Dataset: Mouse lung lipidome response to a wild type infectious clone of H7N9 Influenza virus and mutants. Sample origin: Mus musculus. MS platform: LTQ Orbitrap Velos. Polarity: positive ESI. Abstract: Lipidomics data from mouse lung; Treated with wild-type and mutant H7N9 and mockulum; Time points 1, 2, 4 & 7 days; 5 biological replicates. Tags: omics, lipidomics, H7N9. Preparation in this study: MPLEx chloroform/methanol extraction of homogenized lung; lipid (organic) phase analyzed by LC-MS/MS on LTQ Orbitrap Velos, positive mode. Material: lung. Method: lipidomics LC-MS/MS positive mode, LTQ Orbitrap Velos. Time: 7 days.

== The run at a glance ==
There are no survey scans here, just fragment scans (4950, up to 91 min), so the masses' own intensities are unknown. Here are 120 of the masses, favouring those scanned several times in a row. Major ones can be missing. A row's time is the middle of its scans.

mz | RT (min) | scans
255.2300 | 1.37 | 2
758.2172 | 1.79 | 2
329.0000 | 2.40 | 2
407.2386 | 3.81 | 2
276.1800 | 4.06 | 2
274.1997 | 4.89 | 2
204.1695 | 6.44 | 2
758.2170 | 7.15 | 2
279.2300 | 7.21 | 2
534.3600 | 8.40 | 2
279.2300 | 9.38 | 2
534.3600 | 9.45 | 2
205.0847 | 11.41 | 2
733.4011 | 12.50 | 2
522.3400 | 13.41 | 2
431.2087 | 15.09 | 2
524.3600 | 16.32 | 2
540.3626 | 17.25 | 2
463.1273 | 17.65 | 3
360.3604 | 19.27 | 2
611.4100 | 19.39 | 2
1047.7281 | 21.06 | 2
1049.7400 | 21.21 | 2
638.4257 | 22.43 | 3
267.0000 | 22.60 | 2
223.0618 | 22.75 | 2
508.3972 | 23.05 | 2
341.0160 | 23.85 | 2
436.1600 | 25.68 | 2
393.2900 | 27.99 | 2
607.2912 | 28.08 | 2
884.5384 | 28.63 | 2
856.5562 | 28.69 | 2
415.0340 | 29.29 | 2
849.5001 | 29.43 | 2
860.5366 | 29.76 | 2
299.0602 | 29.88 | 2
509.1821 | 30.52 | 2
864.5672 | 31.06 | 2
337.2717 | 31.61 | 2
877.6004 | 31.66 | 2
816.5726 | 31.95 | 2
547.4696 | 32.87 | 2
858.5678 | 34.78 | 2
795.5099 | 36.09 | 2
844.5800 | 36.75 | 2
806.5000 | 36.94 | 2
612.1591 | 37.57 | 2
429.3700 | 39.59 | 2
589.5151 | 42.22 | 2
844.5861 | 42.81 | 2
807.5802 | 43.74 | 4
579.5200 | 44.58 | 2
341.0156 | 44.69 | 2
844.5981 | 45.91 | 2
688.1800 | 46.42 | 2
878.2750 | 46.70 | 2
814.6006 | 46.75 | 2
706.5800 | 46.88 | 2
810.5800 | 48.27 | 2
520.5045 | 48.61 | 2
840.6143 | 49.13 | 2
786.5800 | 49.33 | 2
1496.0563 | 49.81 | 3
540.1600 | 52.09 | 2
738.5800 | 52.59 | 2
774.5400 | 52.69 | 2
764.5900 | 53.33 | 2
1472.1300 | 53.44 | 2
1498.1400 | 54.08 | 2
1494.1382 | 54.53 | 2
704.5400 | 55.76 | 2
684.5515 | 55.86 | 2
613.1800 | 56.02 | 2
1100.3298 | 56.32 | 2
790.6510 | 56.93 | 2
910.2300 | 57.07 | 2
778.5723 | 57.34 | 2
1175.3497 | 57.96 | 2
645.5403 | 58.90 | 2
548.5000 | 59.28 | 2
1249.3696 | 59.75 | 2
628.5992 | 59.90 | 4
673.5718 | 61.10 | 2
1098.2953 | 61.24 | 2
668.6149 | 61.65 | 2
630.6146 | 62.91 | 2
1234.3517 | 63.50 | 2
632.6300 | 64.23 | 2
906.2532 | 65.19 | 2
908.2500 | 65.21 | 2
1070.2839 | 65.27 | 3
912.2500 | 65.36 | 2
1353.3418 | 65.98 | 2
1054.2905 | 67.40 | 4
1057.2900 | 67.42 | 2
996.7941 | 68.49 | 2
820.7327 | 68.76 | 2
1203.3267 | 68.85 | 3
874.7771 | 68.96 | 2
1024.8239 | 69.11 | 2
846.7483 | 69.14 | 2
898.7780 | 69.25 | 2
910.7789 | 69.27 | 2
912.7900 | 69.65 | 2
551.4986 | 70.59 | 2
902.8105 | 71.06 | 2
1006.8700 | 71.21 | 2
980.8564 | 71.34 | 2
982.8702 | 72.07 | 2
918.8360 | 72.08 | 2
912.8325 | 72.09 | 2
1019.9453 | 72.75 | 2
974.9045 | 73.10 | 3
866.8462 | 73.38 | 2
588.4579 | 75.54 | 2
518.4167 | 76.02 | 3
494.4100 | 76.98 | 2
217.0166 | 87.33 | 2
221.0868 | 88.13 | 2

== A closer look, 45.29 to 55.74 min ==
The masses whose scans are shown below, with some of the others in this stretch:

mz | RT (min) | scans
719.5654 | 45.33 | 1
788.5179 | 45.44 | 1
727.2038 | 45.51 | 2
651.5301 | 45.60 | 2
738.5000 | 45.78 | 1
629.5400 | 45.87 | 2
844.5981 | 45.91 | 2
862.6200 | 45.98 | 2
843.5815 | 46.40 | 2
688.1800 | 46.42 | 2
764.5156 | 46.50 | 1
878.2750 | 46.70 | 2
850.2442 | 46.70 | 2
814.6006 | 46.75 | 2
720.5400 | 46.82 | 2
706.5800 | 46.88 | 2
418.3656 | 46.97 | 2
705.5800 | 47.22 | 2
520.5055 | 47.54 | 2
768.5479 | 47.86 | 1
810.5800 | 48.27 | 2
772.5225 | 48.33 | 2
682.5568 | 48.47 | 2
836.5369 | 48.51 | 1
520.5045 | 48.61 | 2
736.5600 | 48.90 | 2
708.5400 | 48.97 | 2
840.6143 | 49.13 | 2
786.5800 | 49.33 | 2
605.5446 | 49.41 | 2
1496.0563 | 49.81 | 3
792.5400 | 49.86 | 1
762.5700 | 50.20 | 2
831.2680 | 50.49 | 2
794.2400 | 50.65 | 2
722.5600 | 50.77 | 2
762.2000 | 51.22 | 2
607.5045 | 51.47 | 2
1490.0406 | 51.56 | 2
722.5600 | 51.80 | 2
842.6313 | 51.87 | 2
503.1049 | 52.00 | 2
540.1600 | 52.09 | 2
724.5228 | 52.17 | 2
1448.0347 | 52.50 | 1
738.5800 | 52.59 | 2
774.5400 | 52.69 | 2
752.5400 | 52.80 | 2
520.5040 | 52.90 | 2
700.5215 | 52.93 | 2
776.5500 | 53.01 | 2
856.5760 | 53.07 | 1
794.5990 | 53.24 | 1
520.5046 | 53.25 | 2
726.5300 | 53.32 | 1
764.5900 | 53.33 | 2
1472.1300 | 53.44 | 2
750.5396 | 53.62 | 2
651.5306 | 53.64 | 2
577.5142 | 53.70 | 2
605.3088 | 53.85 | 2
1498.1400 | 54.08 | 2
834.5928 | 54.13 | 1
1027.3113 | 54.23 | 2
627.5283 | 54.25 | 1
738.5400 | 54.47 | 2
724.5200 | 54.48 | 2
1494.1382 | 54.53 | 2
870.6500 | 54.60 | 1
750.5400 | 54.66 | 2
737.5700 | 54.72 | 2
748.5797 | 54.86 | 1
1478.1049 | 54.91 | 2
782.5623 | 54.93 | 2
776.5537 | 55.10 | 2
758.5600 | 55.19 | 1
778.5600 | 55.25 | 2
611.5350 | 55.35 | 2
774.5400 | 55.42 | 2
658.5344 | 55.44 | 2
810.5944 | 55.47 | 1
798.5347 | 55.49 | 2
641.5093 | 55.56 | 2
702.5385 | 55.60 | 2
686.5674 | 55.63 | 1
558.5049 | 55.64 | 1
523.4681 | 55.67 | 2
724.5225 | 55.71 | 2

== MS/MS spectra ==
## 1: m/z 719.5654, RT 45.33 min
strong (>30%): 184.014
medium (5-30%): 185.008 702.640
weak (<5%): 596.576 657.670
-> A weak lead: PE O-34:2, C39H76NO7P, [M+NH4]+. (p = 0.53).
Peak assignments: m/z 184.014 C7H7NO3P+

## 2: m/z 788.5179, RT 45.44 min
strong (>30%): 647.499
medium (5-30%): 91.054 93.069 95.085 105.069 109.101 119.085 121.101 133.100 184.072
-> Composition C45H75NO8P+; not identified further. (p = 1.00). Class: Glycerophospholipids.
Peak assignments: m/z 91.054 C7H7+; m/z 93.069 C7H9+; m/z 95.085 C7H11+; m/z 105.069 C8H9+; m/z 109.101 C8H13+; m/z 119.085 C9H11+; m/z 121.101 C9H13+; m/z 133.100 C10H13+; m/z 184.072 C5H15NO4P+; m/z 647.499 C43H67O4+

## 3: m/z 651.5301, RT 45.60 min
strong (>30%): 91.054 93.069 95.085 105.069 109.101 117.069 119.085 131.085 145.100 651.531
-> Likely formula C43H72O5 ([M+H-H2O]+, ion C43H71O4+). (p = 0.95). Class: Glycerolipids.
Peak assignments: m/z 91.054 C7H7+; m/z 93.069 C7H9+; m/z 95.085 C7H11+; m/z 105.069 C8H9+; m/z 109.101 C8H13+; m/z 117.069 C9H9+; m/z 119.085 C9H11+; m/z 131.085 C10H11+; m/z 145.100 C11H13+; m/z 651.531 C43H71O4+ (precursor)

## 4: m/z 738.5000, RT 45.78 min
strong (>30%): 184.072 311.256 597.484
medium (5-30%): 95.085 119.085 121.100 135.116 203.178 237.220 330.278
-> Composition C41H73NO8P+; not identified further. (p = 1.00). Class: Glycerophospholipids.
Peak assignments: m/z 95.085 C7H11+; m/z 119.085 C9H11+; m/z 121.100 C9H13+; m/z 135.116 C10H15+; m/z 184.072 C5H15NO4P+; m/z 203.178 C15H23+; m/z 237.220 C16H29O+; m/z 311.256 C19H35O3+; m/z 330.278 C22H36NO+; m/z 597.484 C39H65O4+

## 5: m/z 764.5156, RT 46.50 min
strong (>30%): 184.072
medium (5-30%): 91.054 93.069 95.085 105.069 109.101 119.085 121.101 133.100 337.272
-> Composition C43H75NO8P+; not identified further. (p = 0.97). Class: Glycerophospholipids.
Peak assignments: m/z 91.054 C7H7+; m/z 93.069 C7H9+; m/z 95.085 C7H11+; m/z 105.069 C8H9+; m/z 109.101 C8H13+; m/z 119.085 C9H11+; m/z 121.101 C9H13+; m/z 133.100 C10H13+; m/z 184.072 C5H15NO4P+; m/z 337.272 C21H37O3+

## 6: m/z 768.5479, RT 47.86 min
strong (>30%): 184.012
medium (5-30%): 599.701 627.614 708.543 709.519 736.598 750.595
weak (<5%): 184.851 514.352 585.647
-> Tentative composition C43H79NO8P+. (p = 0.52)

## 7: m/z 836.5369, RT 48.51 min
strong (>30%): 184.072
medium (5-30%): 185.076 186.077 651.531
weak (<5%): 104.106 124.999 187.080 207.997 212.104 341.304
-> Likely formula C46H78NO10P ([M+H]+, ion C46H79NO10P+). (p = 0.97). Class: Glycerophospholipids.
Peak assignments: m/z 184.072 C5H15NO4P+

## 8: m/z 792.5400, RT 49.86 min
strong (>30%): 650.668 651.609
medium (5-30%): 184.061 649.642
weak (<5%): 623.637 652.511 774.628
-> Composition C45H77NO8P+; not identified further. What was isolated is the M+2 isotope of that ion.

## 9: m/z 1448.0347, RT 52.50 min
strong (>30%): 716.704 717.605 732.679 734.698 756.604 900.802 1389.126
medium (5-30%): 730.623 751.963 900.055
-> Tentative composition C82H149N2O14P2+. Another ion of the same compound would help confirm this. Some main peaks are unassigned, so the spectrum may be mixed.

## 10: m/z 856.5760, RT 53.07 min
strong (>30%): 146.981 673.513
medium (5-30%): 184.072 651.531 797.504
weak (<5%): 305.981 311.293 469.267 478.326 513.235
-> A weak lead: PC 40:6, C48H84NO8P, [M+Na]+. (p = 0.61).
Peak assignments: m/z 146.981 C2H5NaO4P+; m/z 513.235 C27H39NaO6P+; m/z 797.504 C45H75NaO8P+ (C3H9N lost)

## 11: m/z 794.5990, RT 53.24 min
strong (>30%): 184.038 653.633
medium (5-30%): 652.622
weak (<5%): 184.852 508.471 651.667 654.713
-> A weak lead: PC O-38:5, C46H84NO7P, [M+H]+. (p = 0.61).
Peak assignments: m/z 184.038 C11H6NO2+; m/z 652.622 C41H82NO4+

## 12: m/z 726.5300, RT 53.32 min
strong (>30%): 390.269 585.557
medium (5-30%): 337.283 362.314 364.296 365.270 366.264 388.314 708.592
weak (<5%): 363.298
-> A weak lead: PE 36:3, C41H76NO8P, [M+H-H2O]+. What was isolated is the M+2 isotope of that ion. (p = 0.54)

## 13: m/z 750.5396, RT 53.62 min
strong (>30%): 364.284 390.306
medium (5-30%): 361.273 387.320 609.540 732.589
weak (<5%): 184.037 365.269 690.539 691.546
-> Composition C43H77NO7P+; not identified further. This scan alone may not settle the call.

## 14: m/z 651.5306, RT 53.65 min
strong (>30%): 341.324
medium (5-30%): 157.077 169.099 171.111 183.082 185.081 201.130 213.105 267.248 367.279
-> Composition C43H71O4+; not identified further. This scan alone may not settle the call. Some main peaks are unassigned, so the spectrum may be mixed.

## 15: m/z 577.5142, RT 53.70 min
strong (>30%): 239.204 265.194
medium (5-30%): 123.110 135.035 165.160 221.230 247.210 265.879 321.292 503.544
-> Likely formula C37H70O5 ([M+H-H2O]+, ion C37H69O4+). (p = 0.88). Class: Glycerolipids. This scan alone may not settle the call.
Peak assignments: m/z 265.194 C20H25+

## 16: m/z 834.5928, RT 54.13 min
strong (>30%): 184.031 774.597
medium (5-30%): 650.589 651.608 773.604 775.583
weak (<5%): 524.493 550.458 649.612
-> A weak lead: PC 40:6, C48H84NO8P, [M+H]+. This scan alone may not settle the call. (p = 0.67).
Peak assignments: m/z 775.583 C46H82NO6P+•

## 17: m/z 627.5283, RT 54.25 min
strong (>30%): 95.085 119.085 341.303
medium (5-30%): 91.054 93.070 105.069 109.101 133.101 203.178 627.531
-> Tentative composition C41H71O4+.
Peak assignments: m/z 91.054 C7H7+; m/z 93.070 C7H9+; m/z 95.085 C7H11+; m/z 105.069 C8H9+; m/z 109.101 C8H13+; m/z 119.085 C9H11+; m/z 133.101 C10H13+; m/z 203.178 C15H23+; m/z 341.303 C21H41O3+; m/z 627.531 C41H71O4+ (precursor)

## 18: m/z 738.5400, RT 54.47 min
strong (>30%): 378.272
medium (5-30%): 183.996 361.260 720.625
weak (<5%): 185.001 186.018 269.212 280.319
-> Tentative composition C42H77NO7P+.

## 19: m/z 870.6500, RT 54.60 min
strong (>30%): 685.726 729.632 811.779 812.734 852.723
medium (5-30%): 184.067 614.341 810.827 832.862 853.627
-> Neutral losses: NH3 to 853.627, C2H8NO4P to 729.632.

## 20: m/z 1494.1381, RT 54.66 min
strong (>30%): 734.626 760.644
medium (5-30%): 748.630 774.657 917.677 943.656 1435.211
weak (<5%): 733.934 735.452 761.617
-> Tentative composition C80H164N2NaO16P2+. Another ion of the same compound would help confirm this. Some main peaks are unassigned, so the spectrum may be mixed.

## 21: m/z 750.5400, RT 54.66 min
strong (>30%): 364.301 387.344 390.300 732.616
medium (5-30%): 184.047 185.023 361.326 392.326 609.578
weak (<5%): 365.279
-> Composition C43H77NO7P+; not identified further. This scan alone may not settle the call.

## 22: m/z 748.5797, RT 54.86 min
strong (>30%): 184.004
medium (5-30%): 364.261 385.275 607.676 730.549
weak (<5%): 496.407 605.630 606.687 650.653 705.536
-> Tentative composition C41H83NO8P+. This scan alone may not settle the call.

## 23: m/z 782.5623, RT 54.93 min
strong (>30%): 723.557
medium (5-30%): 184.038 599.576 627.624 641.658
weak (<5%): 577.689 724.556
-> Tentative composition C44H81NO8P+. This scan alone may not settle the call.

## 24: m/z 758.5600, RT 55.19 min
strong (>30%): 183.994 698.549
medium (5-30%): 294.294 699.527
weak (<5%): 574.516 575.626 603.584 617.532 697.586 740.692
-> Tentative composition C40H82NNaO8P+. Another ion of the same compound would help confirm this.

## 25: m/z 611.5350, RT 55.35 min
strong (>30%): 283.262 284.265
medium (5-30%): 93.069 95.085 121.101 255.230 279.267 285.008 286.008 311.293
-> Low-mass fragments fit 121.101 C9H13+, 95.085 C7H11+, 93.069 C7H9+.

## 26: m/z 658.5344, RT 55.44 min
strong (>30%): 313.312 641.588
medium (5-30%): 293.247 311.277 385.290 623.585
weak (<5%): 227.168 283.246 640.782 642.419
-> Composition C41H72NO5+; not identified further. This scan alone may not settle the call.

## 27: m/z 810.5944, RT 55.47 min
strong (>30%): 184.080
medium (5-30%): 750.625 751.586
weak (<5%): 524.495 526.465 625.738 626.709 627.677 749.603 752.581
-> Tentative composition C46H85NO8P+. This scan alone may not settle the call. Some main peaks are unassigned, so the spectrum may be mixed.

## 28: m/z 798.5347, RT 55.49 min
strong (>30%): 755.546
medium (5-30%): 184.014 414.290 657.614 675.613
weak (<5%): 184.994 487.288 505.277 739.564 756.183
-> Composition C45H78NNaO7P+; not identified further. This scan alone may not settle the call. Some main peaks are unassigned, so the spectrum may be mixed.

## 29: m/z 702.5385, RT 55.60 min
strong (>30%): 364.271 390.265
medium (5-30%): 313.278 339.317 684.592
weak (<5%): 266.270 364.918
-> Tentative composition C39H77NO7P+. (p = 0.64) Class: Glycerophospholipids.

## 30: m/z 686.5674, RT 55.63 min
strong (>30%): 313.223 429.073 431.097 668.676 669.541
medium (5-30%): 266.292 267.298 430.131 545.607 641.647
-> Tentative composition C43H76NO5+. Some main peaks are unassigned, so the spectrum may be mixed.

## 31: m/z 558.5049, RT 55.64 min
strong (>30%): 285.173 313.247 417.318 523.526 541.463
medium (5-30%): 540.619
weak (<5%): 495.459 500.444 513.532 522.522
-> Tentative composition C33H68NO5+. This scan alone may not settle the call. Some main peaks are unassigned, so the spectrum may be mixed.

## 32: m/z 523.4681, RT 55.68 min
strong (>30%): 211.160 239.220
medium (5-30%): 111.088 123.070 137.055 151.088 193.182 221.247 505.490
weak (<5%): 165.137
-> Composition C33H63O4+; not identified further. This scan alone may not settle the call.

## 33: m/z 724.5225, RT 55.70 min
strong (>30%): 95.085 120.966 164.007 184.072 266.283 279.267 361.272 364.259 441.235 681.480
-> Tentative composition C41H75NO7P+. (p = 0.87). Class: Glycerophospholipids.
Peak assignments: m/z 95.085 C7H11+; m/z 184.072 C5H15NO4P+; m/z 266.283 C18H36N+; m/z 279.267 C19H35O+; m/z 361.272 C23H37O3+; m/z 364.259 C18H39NO4P+; m/z 681.480 C39H70O7P+ (C2H5N lost)

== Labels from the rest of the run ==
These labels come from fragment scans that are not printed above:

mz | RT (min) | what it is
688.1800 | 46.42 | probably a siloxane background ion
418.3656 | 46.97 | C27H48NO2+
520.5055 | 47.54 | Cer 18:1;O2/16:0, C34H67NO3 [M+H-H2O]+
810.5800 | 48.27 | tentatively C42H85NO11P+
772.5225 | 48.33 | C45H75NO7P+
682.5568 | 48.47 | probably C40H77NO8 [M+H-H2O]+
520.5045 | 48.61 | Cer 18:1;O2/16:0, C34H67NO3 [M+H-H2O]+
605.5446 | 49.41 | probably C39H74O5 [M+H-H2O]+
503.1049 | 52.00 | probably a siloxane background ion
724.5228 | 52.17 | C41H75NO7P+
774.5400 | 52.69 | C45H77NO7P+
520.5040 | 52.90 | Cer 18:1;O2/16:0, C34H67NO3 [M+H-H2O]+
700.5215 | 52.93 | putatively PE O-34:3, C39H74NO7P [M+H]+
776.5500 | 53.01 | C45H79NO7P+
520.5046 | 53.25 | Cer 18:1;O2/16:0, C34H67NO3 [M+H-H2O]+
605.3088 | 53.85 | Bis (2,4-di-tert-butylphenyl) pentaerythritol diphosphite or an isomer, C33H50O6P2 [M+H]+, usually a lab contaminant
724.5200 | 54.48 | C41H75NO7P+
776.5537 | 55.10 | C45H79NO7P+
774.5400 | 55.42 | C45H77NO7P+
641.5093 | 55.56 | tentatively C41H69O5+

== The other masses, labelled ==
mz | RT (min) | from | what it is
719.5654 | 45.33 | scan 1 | tentatively PE O-34:2, C39H76NO7P [M+NH4]+
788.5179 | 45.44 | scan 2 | C45H75NO8P+
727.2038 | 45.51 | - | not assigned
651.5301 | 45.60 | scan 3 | probably C43H72O5 [M+H-H2O]+
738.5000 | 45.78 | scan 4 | C41H73NO8P+
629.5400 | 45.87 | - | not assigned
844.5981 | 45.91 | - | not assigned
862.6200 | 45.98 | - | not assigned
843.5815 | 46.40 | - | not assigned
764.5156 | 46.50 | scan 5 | C43H75NO8P+
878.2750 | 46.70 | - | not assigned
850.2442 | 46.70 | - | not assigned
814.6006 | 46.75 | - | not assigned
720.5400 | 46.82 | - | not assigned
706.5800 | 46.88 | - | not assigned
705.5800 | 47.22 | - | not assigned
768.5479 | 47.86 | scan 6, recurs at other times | tentatively C43H79NO8P+ (perhaps background, or a peak's tail)
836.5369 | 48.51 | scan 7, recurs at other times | probably C46H78NO10P [M+H]+ (perhaps background, or a peak's tail)
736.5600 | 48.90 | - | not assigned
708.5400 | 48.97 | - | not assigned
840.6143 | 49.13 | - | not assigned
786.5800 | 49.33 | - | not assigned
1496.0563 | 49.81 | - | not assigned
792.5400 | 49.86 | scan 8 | perhaps an isotope peak of C45H77NO8P+
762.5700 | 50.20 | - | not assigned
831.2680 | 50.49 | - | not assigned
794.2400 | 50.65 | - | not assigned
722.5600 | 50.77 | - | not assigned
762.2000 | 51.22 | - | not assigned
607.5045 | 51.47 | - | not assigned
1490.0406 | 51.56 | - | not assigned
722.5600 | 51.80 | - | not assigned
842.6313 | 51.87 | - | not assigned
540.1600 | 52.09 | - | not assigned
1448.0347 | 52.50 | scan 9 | tentatively C82H149N2O14P2+ (the spectrum may be mixed)
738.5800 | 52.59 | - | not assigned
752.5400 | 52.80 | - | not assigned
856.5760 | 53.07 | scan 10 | tentatively PC 40:6, C48H84NO8P [M+Na]+
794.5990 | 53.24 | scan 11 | tentatively PC O-38:5, C46H84NO7P [M+H]+
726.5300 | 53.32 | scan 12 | perhaps an isotope peak of C41H75NO7P+
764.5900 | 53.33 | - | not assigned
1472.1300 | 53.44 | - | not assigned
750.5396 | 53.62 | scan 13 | probably C43H77NO7P+
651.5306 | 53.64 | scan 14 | probably C43H71O4+ (the spectrum may be mixed)
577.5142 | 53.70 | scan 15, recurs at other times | probably C37H70O5 [M+H-H2O]+ (perhaps background, or a peak's tail)
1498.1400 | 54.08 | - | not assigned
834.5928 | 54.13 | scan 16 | tentatively PC 40:6, C48H84NO8P [M+H]+
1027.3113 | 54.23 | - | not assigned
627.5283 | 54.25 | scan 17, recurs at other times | tentatively C41H71O4+ (perhaps background, or a peak's tail)
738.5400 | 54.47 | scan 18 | tentatively C42H77NO7P+
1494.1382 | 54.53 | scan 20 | tentatively C80H164N2NaO16P2+ (the spectrum may be mixed)
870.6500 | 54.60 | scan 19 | not assigned
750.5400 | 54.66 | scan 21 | probably C43H77NO7P+
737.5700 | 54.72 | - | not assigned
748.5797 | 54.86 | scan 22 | tentatively C41H83NO8P+
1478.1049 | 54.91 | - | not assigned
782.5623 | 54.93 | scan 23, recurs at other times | tentatively C44H81NO8P+ (perhaps background, or a peak's tail)
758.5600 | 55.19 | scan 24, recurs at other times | tentatively C40H82NNaO8P+ (perhaps background, or a peak's tail)
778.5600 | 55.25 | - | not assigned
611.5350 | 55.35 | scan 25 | not assigned
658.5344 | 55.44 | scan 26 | probably C41H72NO5+
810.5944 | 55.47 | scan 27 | tentatively C46H85NO8P+ (the spectrum may be mixed)
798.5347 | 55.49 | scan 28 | probably C45H78NNaO7P+ (the spectrum may be mixed)
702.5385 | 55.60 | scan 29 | tentatively C39H77NO7P+
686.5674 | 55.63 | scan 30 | tentatively C43H76NO5+ (the spectrum may be mixed)
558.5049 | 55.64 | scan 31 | tentatively C33H68NO5+ (the spectrum may be mixed)
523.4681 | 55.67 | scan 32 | probably C33H63O4+
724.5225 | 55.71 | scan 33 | tentatively C41H75NO7P+